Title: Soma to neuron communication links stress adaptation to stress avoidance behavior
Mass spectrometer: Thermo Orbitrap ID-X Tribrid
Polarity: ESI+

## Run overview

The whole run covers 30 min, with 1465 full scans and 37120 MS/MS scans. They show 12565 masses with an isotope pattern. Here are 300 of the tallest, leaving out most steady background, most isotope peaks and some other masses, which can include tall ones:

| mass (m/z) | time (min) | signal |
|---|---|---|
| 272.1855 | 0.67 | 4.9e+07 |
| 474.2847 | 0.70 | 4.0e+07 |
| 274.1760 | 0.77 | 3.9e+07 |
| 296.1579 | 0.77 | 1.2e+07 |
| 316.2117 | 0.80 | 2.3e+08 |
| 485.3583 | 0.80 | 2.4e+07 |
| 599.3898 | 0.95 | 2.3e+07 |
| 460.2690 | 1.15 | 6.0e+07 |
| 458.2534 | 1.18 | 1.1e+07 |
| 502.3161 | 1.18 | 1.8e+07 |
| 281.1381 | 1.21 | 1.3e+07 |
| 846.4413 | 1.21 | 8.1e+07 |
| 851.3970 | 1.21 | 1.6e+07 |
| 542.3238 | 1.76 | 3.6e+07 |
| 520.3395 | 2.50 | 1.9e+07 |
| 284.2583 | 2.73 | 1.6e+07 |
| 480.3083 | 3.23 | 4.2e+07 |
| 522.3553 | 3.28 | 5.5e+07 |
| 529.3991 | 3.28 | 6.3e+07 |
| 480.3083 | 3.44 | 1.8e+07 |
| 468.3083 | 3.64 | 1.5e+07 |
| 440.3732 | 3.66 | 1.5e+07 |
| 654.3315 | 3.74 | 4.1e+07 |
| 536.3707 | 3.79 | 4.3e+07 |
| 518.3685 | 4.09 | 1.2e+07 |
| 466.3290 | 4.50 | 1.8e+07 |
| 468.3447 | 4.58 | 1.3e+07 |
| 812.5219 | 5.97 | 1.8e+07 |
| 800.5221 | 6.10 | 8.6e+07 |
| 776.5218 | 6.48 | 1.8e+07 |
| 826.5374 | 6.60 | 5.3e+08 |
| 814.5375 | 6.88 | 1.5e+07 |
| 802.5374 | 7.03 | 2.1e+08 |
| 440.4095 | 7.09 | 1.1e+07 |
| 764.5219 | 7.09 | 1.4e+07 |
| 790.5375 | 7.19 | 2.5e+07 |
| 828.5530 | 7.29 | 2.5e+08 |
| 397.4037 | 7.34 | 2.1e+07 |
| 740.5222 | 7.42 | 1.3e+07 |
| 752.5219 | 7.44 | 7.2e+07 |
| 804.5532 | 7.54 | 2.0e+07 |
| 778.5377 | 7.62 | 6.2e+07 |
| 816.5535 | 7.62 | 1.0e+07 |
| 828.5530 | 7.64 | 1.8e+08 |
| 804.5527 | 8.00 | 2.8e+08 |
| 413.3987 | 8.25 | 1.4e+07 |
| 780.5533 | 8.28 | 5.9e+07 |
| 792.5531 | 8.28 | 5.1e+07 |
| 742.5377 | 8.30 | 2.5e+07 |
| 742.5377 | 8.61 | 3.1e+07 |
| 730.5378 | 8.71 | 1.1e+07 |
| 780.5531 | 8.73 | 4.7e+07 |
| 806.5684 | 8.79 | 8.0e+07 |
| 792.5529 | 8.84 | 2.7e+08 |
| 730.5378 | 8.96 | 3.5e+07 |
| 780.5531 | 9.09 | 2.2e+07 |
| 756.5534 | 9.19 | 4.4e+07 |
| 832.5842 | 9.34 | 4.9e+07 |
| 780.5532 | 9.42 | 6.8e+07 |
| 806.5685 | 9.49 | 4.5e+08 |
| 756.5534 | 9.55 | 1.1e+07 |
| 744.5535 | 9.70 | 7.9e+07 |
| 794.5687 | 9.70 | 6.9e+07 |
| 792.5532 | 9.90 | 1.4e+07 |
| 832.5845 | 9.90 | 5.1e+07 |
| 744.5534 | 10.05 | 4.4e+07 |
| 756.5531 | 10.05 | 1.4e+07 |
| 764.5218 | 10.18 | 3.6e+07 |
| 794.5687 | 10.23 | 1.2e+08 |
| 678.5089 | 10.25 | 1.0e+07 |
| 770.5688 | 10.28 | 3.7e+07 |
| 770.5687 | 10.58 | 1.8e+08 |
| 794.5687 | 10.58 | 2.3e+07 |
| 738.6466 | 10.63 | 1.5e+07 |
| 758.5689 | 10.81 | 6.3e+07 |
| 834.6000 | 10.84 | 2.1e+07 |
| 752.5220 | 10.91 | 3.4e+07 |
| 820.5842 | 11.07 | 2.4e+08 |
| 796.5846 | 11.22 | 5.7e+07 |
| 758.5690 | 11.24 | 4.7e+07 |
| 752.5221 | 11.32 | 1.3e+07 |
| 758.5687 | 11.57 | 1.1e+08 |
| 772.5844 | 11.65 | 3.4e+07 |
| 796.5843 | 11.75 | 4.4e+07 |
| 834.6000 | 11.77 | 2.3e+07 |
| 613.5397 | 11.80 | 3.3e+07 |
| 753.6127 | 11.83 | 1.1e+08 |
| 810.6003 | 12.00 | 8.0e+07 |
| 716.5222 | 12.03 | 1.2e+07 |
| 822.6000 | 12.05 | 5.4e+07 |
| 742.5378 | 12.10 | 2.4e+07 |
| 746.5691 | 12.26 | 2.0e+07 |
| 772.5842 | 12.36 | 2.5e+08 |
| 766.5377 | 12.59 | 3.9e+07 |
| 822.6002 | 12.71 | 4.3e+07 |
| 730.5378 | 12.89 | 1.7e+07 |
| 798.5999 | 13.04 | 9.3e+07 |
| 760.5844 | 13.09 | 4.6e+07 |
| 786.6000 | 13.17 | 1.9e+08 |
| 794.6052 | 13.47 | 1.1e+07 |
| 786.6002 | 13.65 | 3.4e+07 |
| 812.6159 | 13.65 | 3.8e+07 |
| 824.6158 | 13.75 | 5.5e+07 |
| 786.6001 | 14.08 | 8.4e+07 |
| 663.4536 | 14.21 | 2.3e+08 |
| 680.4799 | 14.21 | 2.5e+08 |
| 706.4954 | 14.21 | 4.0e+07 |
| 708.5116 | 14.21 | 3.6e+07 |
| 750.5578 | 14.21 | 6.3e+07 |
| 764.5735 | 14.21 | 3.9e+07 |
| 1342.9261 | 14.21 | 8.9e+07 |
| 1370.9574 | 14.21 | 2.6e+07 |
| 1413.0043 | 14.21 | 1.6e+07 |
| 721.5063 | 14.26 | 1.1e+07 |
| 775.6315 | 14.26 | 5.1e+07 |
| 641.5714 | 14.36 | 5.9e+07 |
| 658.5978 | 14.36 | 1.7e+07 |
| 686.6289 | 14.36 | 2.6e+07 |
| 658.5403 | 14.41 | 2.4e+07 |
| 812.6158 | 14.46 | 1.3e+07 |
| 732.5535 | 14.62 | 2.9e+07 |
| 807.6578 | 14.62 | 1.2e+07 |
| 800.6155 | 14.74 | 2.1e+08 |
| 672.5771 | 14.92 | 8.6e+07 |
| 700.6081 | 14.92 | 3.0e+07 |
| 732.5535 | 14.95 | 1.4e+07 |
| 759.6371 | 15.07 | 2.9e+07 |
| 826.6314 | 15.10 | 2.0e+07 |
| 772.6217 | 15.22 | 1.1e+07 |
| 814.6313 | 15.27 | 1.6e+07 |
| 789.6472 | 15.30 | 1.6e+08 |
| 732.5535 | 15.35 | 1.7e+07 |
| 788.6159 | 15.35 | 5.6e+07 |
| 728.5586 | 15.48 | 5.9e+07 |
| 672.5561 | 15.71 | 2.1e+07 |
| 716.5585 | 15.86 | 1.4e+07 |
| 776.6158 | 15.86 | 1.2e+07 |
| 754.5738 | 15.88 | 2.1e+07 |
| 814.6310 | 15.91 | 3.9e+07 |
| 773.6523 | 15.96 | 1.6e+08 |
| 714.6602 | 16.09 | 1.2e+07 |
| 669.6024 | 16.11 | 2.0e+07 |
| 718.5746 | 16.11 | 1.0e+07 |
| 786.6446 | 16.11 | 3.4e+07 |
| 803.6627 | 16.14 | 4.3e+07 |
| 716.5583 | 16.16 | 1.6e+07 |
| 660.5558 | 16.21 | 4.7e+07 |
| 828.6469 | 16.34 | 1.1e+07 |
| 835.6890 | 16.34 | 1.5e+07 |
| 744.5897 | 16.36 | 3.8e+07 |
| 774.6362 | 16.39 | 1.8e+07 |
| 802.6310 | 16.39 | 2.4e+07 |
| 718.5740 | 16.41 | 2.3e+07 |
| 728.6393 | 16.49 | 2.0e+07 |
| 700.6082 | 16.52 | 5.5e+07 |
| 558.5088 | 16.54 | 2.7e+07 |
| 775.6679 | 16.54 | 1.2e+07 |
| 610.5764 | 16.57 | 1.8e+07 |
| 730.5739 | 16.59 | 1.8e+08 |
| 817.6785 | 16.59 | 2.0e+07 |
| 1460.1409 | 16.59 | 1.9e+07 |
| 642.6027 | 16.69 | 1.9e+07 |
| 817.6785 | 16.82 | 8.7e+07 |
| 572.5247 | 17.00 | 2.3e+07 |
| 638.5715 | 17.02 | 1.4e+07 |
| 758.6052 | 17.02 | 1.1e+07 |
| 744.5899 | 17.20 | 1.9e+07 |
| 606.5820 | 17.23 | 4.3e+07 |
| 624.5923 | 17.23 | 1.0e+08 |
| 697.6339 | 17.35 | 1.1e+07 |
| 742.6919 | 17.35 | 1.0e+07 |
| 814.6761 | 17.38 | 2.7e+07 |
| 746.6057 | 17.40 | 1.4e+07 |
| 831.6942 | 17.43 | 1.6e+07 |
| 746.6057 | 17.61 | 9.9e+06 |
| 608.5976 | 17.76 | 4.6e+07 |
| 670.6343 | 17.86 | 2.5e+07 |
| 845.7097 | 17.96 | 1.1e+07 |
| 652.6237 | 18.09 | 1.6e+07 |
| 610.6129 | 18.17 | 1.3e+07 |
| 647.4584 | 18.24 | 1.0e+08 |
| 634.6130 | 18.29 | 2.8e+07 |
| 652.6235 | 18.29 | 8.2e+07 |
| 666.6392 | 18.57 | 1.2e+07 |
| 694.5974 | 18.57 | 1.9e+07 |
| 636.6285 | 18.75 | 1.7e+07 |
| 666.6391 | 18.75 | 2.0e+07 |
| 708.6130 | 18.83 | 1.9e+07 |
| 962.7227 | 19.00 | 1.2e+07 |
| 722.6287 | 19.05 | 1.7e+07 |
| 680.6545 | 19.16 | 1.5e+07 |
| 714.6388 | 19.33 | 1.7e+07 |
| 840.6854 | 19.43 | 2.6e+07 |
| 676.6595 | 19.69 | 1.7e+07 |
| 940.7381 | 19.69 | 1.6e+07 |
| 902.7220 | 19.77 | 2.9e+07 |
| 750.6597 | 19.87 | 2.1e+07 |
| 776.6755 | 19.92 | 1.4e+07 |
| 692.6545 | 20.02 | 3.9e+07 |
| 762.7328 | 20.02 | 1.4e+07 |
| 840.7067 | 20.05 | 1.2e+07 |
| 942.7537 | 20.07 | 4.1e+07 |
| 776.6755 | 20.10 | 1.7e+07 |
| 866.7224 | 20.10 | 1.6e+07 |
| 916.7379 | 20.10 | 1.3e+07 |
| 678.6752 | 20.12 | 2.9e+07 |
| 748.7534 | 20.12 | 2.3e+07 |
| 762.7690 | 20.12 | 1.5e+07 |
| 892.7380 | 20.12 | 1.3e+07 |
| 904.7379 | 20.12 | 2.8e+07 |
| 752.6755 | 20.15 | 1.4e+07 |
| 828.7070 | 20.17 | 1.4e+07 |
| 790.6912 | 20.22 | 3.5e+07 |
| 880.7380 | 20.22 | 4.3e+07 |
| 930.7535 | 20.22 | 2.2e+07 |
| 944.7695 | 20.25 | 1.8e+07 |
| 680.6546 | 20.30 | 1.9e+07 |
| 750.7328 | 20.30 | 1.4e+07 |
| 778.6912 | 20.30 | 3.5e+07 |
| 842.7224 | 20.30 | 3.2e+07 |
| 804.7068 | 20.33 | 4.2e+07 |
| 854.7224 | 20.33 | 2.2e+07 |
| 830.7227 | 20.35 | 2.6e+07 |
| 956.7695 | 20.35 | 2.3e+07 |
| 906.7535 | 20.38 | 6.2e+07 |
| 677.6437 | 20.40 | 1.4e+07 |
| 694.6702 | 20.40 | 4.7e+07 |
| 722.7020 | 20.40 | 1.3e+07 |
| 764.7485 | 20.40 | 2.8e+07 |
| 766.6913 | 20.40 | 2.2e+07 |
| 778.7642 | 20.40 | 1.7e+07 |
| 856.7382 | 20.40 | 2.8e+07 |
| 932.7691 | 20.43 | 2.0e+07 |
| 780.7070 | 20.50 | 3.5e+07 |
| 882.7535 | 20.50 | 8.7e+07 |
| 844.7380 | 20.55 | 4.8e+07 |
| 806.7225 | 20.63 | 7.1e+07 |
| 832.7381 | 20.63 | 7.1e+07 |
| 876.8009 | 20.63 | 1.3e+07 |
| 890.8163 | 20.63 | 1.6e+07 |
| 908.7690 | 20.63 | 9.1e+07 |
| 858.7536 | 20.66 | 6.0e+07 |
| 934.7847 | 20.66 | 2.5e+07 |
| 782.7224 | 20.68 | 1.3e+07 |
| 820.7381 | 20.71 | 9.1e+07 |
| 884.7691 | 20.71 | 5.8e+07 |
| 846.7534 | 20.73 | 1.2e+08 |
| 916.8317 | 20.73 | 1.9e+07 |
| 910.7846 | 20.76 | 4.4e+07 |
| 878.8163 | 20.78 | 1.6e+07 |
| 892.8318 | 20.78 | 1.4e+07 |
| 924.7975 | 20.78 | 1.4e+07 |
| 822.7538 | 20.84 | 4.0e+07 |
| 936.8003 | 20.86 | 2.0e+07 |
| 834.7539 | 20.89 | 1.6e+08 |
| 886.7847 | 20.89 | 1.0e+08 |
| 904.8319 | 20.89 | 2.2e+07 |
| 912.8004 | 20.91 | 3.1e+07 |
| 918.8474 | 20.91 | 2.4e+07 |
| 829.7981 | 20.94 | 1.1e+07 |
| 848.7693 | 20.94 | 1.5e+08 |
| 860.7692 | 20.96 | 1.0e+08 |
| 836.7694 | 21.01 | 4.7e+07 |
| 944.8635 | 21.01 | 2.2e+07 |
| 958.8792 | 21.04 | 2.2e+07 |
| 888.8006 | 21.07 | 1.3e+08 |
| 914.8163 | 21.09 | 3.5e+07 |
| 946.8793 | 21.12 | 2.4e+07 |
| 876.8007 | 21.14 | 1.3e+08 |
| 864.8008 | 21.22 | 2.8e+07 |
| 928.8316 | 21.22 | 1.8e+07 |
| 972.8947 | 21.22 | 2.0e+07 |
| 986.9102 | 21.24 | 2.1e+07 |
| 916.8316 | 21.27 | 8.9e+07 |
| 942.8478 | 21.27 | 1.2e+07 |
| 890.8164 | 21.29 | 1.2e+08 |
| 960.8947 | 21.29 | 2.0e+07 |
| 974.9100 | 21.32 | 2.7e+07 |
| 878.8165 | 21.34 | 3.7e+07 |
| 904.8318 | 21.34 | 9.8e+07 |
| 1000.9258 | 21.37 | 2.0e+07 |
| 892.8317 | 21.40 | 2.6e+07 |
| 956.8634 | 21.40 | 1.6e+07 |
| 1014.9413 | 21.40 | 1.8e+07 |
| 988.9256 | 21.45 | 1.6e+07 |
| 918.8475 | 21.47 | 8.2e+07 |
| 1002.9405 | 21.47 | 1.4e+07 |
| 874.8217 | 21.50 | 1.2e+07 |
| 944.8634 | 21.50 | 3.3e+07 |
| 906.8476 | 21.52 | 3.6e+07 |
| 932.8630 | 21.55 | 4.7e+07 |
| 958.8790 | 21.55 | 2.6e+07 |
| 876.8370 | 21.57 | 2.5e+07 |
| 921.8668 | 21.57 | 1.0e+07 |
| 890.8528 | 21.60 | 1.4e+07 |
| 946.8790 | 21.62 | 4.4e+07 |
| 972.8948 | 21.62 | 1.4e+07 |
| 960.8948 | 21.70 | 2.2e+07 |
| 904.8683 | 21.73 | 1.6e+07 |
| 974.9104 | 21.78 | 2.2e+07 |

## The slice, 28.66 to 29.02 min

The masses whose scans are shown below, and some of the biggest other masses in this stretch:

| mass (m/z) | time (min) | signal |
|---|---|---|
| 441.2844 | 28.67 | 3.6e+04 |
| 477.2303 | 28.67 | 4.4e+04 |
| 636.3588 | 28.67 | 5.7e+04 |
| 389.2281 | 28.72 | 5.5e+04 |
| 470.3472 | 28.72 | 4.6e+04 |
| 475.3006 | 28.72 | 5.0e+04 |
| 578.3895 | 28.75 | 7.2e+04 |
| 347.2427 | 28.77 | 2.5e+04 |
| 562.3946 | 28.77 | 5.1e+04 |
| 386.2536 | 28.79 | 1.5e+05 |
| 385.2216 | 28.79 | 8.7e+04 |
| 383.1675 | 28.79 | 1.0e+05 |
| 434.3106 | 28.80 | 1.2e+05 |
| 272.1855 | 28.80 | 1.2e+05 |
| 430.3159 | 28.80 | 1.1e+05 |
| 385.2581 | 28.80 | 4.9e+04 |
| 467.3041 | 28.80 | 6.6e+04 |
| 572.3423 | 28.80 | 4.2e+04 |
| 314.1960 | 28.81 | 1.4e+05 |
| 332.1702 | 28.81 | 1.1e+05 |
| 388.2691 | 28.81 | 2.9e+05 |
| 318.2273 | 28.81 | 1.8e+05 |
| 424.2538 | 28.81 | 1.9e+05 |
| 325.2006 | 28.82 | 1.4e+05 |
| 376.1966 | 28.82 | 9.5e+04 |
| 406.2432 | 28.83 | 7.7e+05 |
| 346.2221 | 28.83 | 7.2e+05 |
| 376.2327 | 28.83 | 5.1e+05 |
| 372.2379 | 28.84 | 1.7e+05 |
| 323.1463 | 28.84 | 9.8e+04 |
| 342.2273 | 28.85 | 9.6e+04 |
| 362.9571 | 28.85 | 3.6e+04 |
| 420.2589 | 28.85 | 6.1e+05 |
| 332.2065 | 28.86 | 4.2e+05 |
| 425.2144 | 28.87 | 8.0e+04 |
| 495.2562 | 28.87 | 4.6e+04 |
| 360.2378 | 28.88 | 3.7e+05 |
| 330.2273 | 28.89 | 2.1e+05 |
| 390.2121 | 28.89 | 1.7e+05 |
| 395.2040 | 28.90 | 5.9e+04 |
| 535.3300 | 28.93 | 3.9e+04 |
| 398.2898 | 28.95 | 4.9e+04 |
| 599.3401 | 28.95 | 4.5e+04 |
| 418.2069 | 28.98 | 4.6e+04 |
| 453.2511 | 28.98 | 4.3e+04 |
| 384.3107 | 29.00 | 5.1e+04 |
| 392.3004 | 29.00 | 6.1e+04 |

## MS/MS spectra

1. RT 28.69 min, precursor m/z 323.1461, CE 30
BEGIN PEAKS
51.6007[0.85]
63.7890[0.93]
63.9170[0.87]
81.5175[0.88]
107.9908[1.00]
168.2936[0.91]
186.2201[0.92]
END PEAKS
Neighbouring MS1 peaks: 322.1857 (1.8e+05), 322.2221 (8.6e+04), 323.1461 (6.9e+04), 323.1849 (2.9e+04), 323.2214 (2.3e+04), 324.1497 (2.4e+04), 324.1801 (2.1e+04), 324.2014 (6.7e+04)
Ion formula probably C15H24NaO6+. This ion alone may not settle the call. Some main peaks are unassigned, so the spectrum may be mixed. The spectrum may be mixed.

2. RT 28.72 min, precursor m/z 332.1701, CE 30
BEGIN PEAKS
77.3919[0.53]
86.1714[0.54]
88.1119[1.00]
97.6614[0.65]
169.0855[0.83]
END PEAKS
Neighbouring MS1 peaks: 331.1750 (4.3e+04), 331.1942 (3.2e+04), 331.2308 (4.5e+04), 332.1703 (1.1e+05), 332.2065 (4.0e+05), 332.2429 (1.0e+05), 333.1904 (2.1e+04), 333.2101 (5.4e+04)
Ion formula probably C15H26NO7+. (p = 0.66) The spectrum may be mixed.
Peaks: m/z 169.0855 C9H13O3+; m/z 88.1119 C5H14N+

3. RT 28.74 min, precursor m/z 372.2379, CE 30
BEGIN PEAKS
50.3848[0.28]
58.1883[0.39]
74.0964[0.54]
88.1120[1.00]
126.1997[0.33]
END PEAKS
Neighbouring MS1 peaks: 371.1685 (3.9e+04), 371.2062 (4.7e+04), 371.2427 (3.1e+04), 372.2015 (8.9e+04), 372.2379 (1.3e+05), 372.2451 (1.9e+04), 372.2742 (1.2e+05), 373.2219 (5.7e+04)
Ion formula probably C19H34NO6+. This ion alone may not settle the call. (p = 0.83) The spectrum may be mixed.
Peaks: m/z 88.1120 C5H14N+; m/z 74.0964 C4H12N+

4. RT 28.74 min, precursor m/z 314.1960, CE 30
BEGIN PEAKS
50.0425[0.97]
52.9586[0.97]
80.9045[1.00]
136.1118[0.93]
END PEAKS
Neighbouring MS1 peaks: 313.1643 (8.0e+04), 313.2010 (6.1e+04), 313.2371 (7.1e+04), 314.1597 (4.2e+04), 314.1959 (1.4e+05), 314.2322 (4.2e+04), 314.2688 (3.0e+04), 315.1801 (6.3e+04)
Ion formula probably C16H28NO5+. Some main peaks are unassigned, so the spectrum may be mixed. The spectrum may be mixed.

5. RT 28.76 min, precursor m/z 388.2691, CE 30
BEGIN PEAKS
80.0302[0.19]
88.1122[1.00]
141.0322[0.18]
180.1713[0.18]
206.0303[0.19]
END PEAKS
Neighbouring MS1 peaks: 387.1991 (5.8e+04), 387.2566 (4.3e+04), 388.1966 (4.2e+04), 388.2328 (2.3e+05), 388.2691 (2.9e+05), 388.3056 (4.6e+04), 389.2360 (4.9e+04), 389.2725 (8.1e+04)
Ion formula probably C20H38NO6+. (p = 0.60) The spectrum may be mixed.
Peaks: m/z 88.1122 C5H14N+

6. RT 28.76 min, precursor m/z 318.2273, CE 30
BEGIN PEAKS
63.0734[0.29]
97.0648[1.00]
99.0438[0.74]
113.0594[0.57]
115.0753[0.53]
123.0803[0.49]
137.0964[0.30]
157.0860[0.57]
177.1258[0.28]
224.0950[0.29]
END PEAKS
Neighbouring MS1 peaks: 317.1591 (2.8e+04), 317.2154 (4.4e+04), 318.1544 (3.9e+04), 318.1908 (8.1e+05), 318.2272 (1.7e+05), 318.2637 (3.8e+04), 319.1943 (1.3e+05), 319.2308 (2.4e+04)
Ion formula probably C16H32NO5+. (p = 0.83) The spectrum may be mixed.
Peaks: m/z 157.0860 C8H13O3+; m/z 137.0964 C9H13O+; m/z 123.0803 C8H11O+; m/z 115.0753 C6H11O2+; m/z 113.0594 C6H9O2+; m/z 99.0438 C5H7O2+; m/z 97.0648 C6H9O+

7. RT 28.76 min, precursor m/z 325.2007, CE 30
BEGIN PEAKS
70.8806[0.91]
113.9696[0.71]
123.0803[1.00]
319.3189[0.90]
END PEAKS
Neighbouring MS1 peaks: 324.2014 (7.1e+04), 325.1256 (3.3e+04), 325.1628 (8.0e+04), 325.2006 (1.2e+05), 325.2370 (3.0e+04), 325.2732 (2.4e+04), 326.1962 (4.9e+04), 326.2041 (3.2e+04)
Composition C18H29O5+; not identified further. A better scan would help confirm this. Some main peaks are unassigned, so the spectrum may be mixed. The spectrum may be mixed.

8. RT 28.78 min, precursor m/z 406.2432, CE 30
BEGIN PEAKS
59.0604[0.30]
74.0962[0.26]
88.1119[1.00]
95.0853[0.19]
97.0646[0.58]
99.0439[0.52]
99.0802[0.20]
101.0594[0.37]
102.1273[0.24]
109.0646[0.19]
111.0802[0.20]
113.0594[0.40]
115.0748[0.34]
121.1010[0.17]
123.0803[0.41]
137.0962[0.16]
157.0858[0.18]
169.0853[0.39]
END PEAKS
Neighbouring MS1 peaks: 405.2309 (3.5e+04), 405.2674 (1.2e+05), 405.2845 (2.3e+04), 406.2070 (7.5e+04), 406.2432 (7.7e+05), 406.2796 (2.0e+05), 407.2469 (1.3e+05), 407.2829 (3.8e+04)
Ion formula probably C19H36NO8+. (p = 0.76).
Peaks: m/z 169.0853 C9H13O3+; m/z 157.0858 C8H13O3+; m/z 137.0962 C9H13O+; m/z 123.0803 C8H11O+; m/z 121.1010 C9H13+; m/z 115.0748 C6H11O2+; m/z 113.0594 C6H9O2+; m/z 111.0802 C7H11O+; m/z 109.0646 C7H9O+; m/z 101.0594 C5H9O2+; m/z 99.0802 C6H11O+; m/z 99.0439 C5H7O2+; m/z 97.0646 C6H9O+; m/z 95.0853 C7H11+

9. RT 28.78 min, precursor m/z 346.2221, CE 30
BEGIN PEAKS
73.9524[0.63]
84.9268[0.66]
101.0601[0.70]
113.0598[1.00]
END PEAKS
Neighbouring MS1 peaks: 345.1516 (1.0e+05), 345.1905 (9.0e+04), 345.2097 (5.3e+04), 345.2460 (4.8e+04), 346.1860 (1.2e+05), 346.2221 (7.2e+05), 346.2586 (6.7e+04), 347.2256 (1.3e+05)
Ion formula probably C17H32NO6+. (p = 0.52).
Peaks: m/z 113.0598 C6H9O2+; m/z 101.0601 C5H9O2+

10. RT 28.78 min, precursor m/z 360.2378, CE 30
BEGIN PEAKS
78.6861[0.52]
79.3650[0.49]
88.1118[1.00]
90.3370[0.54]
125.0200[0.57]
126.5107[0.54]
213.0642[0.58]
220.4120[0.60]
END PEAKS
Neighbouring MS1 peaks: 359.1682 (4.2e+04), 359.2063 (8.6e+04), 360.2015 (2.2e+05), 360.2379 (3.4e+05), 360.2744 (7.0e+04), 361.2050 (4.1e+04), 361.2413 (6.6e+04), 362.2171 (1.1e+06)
Ion formula probably C18H34NO6+. A better scan would help confirm this. Some main peaks are unassigned, so the spectrum may be mixed. The spectrum may be mixed.

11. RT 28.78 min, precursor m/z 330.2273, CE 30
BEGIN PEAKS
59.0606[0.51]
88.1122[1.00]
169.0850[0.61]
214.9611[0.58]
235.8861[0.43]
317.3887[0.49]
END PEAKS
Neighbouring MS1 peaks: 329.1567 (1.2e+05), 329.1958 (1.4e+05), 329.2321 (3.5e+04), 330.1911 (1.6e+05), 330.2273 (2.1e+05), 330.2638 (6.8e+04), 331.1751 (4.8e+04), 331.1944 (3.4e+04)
Composition C17H32NO5+; not identified further. Some main peaks are unassigned, so the spectrum may be mixed. The spectrum may be mixed.

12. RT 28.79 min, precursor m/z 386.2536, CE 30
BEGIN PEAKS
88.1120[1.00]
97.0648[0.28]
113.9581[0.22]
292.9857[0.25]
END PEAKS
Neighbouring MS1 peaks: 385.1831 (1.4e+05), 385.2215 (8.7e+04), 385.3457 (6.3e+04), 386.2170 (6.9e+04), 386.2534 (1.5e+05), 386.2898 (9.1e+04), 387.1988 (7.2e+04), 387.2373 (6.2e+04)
Ion formula probably C20H36NO6+. (p = 0.51) The spectrum may be mixed.
Peaks: m/z 97.0648 C6H9O+; m/z 88.1120 C5H14N+

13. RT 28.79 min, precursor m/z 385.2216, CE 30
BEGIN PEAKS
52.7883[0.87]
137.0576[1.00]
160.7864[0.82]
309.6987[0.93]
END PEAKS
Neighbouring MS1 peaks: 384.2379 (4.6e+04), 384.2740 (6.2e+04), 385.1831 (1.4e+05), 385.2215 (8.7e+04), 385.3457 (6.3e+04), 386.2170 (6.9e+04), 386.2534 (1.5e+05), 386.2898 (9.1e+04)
Ion formula probably C20H33O7+. A better scan would help confirm this. Some main peaks are unassigned, so the spectrum may be mixed. The spectrum may be mixed.

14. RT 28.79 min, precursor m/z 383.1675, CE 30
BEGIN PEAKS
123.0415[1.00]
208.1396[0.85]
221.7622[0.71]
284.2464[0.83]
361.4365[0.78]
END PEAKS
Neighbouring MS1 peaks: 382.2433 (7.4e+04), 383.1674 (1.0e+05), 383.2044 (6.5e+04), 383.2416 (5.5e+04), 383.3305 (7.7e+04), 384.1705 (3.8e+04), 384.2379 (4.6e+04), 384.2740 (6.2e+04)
Ion formula probably C17H28NaO8+. This ion alone may not settle the call. The spectrum may be mixed.

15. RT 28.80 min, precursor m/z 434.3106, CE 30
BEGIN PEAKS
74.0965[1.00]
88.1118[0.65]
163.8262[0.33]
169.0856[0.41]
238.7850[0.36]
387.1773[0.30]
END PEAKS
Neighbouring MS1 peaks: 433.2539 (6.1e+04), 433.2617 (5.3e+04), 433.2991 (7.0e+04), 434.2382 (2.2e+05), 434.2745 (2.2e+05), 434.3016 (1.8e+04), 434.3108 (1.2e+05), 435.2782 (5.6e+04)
Ion formula probably C22H44NO7+. A better scan would help confirm this. (p = 0.88) The spectrum may be mixed.
Peaks: m/z 169.0856 C9H13O3+; m/z 88.1118 C5H14N+; m/z 74.0965 C4H12N+

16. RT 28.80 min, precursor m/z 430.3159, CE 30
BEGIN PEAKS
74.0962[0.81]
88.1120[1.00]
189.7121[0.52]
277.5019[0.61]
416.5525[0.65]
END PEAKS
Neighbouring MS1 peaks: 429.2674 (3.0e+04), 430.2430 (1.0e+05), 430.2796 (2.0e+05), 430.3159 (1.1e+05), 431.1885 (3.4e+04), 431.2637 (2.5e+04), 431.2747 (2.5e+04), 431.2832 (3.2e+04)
Ion formula probably C23H44NO6+. A better scan would help confirm this. (p = 0.84) The spectrum may be mixed.
Peaks: m/z 88.1120 C5H14N+; m/z 74.0962 C4H12N+

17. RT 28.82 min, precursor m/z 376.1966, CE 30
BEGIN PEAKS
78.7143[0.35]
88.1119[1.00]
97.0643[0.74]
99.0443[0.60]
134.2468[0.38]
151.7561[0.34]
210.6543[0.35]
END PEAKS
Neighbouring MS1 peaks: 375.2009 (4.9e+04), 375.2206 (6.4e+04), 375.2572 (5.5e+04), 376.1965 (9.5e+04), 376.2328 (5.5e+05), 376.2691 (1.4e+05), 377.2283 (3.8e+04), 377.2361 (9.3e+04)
Ion formula probably C17H30NO8+. A better scan would help confirm this. (p = 0.86) The spectrum may be mixed.
Peaks: m/z 99.0443 C5H7O2+; m/z 97.0643 C6H9O+; m/z 88.1119 C5H14N+

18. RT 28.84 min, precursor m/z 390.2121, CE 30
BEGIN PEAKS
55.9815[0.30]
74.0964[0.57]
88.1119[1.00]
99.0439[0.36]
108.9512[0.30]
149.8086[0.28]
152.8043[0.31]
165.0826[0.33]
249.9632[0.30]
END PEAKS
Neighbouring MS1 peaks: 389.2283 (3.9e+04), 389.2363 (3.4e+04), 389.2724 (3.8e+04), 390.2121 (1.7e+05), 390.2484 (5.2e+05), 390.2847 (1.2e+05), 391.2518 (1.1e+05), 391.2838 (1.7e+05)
Ion formula probably C18H32NO8+. A better scan would help confirm this. (p = 0.85) The spectrum may be mixed.
Peaks: m/z 99.0439 C5H7O2+; m/z 88.1119 C5H14N+; m/z 74.0964 C4H12N+

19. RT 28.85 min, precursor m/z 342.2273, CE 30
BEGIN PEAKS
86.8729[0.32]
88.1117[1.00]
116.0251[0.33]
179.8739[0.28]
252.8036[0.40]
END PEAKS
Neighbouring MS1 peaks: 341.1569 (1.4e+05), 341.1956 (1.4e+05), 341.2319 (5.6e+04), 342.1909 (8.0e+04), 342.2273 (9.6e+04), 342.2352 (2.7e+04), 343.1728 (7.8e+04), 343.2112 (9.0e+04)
Ion formula probably C18H32NO5+. A better scan would help confirm this. (p = 0.73) The spectrum may be mixed.
Peaks: m/z 88.1117 C5H14N+

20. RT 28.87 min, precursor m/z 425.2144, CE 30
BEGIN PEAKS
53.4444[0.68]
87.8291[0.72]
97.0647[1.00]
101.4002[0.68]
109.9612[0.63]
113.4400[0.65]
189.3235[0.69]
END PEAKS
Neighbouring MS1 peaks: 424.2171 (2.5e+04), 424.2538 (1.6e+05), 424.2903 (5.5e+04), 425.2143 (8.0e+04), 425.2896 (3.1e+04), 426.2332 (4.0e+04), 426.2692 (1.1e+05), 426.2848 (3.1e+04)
Ion formula probably C20H34NaO8+. This ion alone may not settle the call. Some main peaks are unassigned, so the spectrum may be mixed. The spectrum may be mixed.

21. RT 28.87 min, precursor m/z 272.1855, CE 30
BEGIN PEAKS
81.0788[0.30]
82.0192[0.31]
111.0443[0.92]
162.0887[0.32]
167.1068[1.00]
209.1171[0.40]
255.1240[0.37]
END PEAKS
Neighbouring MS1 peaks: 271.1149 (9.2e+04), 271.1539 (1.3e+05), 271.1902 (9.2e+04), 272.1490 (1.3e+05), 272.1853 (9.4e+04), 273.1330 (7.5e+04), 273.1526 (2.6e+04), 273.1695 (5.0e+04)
Composition C14H26NO4+; not identified further. (p = 0.95).
Peaks: m/z 209.1171 C12H17O3+; m/z 167.1068 C10H15O2+; m/z 111.0443 C6H7O2+

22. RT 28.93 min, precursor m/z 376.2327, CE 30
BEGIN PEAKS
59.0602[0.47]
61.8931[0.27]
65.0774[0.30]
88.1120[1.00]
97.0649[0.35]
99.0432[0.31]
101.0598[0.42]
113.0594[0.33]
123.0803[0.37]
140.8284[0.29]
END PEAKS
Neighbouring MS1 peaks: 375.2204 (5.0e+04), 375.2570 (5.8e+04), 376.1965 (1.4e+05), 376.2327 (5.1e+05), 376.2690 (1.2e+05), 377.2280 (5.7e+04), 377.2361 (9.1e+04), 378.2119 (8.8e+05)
Ion formula probably C18H34NO7+. A better scan would help confirm this. (p = 0.88).
Peaks: m/z 123.0803 C8H11O+; m/z 113.0594 C6H9O2+; m/z 101.0598 C5H9O2+; m/z 99.0432 C5H7O2+; m/z 97.0649 C6H9O+; m/z 88.1120 C5H14N+

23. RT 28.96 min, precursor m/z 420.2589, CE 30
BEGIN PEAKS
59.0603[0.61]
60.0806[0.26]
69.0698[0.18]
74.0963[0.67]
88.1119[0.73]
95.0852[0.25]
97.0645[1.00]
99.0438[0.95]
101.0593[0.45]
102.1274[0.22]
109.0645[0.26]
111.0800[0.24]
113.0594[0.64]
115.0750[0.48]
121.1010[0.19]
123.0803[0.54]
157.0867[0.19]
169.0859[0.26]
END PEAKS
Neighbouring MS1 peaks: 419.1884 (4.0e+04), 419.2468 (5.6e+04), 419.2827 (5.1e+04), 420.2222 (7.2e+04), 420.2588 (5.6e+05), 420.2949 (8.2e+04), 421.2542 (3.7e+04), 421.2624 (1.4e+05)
Ion formula probably C20H38NO8+. (p = 0.88).
Peaks: m/z 169.0859 C9H13O3+; m/z 123.0803 C8H11O+; m/z 121.1010 C9H13+; m/z 115.0750 C6H11O2+; m/z 113.0594 C6H9O2+; m/z 111.0800 C7H11O+; m/z 109.0645 C7H9O+; m/z 101.0593 C5H9O2+; m/z 99.0438 C5H7O2+; m/z 97.0645 C6H9O+; m/z 95.0852 C7H11+; m/z 69.0698 C5H9+

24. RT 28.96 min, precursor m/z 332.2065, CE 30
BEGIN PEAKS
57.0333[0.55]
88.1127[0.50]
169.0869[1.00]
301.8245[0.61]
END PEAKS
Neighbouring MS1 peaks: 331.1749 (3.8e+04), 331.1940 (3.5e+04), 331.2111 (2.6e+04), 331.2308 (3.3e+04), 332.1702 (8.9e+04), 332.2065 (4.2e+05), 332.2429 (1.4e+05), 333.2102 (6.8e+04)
Ion formula probably C16H30NO6+. A better scan would help confirm this.

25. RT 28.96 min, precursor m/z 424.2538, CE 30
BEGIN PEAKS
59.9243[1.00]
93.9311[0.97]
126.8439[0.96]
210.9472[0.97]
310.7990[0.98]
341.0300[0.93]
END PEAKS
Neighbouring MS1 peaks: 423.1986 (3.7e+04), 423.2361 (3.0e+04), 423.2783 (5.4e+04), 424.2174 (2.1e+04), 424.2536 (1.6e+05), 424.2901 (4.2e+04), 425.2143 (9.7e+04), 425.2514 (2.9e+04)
Ion formula probably C19H38NO9+. This ion alone may not settle the call. Some main peaks are unassigned, so the spectrum may be mixed.

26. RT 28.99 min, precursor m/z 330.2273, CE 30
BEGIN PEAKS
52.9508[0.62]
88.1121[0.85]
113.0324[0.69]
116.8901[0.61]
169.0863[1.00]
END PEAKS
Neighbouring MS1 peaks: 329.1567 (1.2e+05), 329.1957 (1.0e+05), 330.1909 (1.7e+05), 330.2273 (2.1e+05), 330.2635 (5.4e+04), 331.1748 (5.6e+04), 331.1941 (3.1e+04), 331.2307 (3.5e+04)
Composition C17H32NO5+; not identified further. The spectrum may be mixed.

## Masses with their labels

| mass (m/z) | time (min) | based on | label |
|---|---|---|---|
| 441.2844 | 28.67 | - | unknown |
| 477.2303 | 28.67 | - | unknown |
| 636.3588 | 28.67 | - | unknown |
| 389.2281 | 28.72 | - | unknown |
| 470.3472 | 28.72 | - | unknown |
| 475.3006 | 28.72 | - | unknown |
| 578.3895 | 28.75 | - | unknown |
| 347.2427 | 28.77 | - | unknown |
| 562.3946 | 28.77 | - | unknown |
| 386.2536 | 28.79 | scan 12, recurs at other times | tentatively C20H36NO6+ (the spectrum may be mixed) (perhaps background, or a peak's tail) |
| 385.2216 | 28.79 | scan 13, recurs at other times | tentatively C20H33O7+ (the spectrum may be mixed) (perhaps background, or a peak's tail) |
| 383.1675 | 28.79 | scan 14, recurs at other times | tentatively C17H28NaO8+ (the spectrum may be mixed) (perhaps background, or a peak's tail) |
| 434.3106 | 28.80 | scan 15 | tentatively C22H44NO7+ (the spectrum may be mixed) |
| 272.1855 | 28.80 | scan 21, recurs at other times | C14H26NO4+ (perhaps background, or a peak's tail) |
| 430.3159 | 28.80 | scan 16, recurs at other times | tentatively C23H44NO6+ (the spectrum may be mixed) (perhaps background, or a peak's tail) |
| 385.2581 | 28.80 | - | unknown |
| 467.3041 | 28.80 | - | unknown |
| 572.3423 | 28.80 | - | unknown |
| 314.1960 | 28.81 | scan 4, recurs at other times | tentatively C16H28NO5+ (the spectrum may be mixed) (perhaps background, or a peak's tail) |
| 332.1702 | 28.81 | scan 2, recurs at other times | tentatively C15H26NO7+ (the spectrum may be mixed) (perhaps background, or a peak's tail) |
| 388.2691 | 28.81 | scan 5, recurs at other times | tentatively C20H38NO6+ (the spectrum may be mixed) (perhaps background, or a peak's tail) |
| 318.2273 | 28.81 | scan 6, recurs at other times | tentatively C16H32NO5+ (the spectrum may be mixed) (perhaps background, or a peak's tail) |
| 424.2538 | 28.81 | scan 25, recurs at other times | tentatively C19H38NO9+ (the spectrum may be mixed) (perhaps background, or a peak's tail) |
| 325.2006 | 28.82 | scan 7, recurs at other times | probably C18H29O5+ (the spectrum may be mixed) (perhaps background, or a peak's tail) |
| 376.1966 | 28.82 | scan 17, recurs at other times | tentatively C17H30NO8+ (the spectrum may be mixed) (perhaps background, or a peak's tail) |
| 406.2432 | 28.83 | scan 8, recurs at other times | tentatively C19H36NO8+ (perhaps background, or a peak's tail) |
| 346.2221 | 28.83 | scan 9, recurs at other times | tentatively C17H32NO6+ (perhaps background, or a peak's tail) |
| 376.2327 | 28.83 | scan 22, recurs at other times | tentatively C18H34NO7+ (perhaps background, or a peak's tail) |
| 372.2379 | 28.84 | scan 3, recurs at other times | tentatively C19H34NO6+ (the spectrum may be mixed) (perhaps background, or a peak's tail) |
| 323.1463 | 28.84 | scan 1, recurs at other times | tentatively C15H24NaO6+ (the spectrum may be mixed) (perhaps background, or a peak's tail) |
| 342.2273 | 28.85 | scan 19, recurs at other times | tentatively C18H32NO5+ (the spectrum may be mixed) (perhaps background, or a peak's tail) |
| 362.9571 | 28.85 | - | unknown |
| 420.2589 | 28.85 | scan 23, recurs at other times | tentatively C20H38NO8+ (perhaps background, or a peak's tail) |
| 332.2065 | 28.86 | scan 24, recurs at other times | tentatively C16H30NO6+ (perhaps background, or a peak's tail) |
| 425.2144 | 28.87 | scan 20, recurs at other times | tentatively C20H34NaO8+ (the spectrum may be mixed) (perhaps background, or a peak's tail) |
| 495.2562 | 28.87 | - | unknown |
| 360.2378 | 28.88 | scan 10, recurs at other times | tentatively C18H34NO6+ (the spectrum may be mixed) (perhaps background, or a peak's tail) |
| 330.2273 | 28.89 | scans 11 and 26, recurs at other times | probably C17H32NO5+ (the spectrum may be mixed) (perhaps background, or a peak's tail) |
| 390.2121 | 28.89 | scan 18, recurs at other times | tentatively C18H32NO8+ (the spectrum may be mixed) (perhaps background, or a peak's tail) |
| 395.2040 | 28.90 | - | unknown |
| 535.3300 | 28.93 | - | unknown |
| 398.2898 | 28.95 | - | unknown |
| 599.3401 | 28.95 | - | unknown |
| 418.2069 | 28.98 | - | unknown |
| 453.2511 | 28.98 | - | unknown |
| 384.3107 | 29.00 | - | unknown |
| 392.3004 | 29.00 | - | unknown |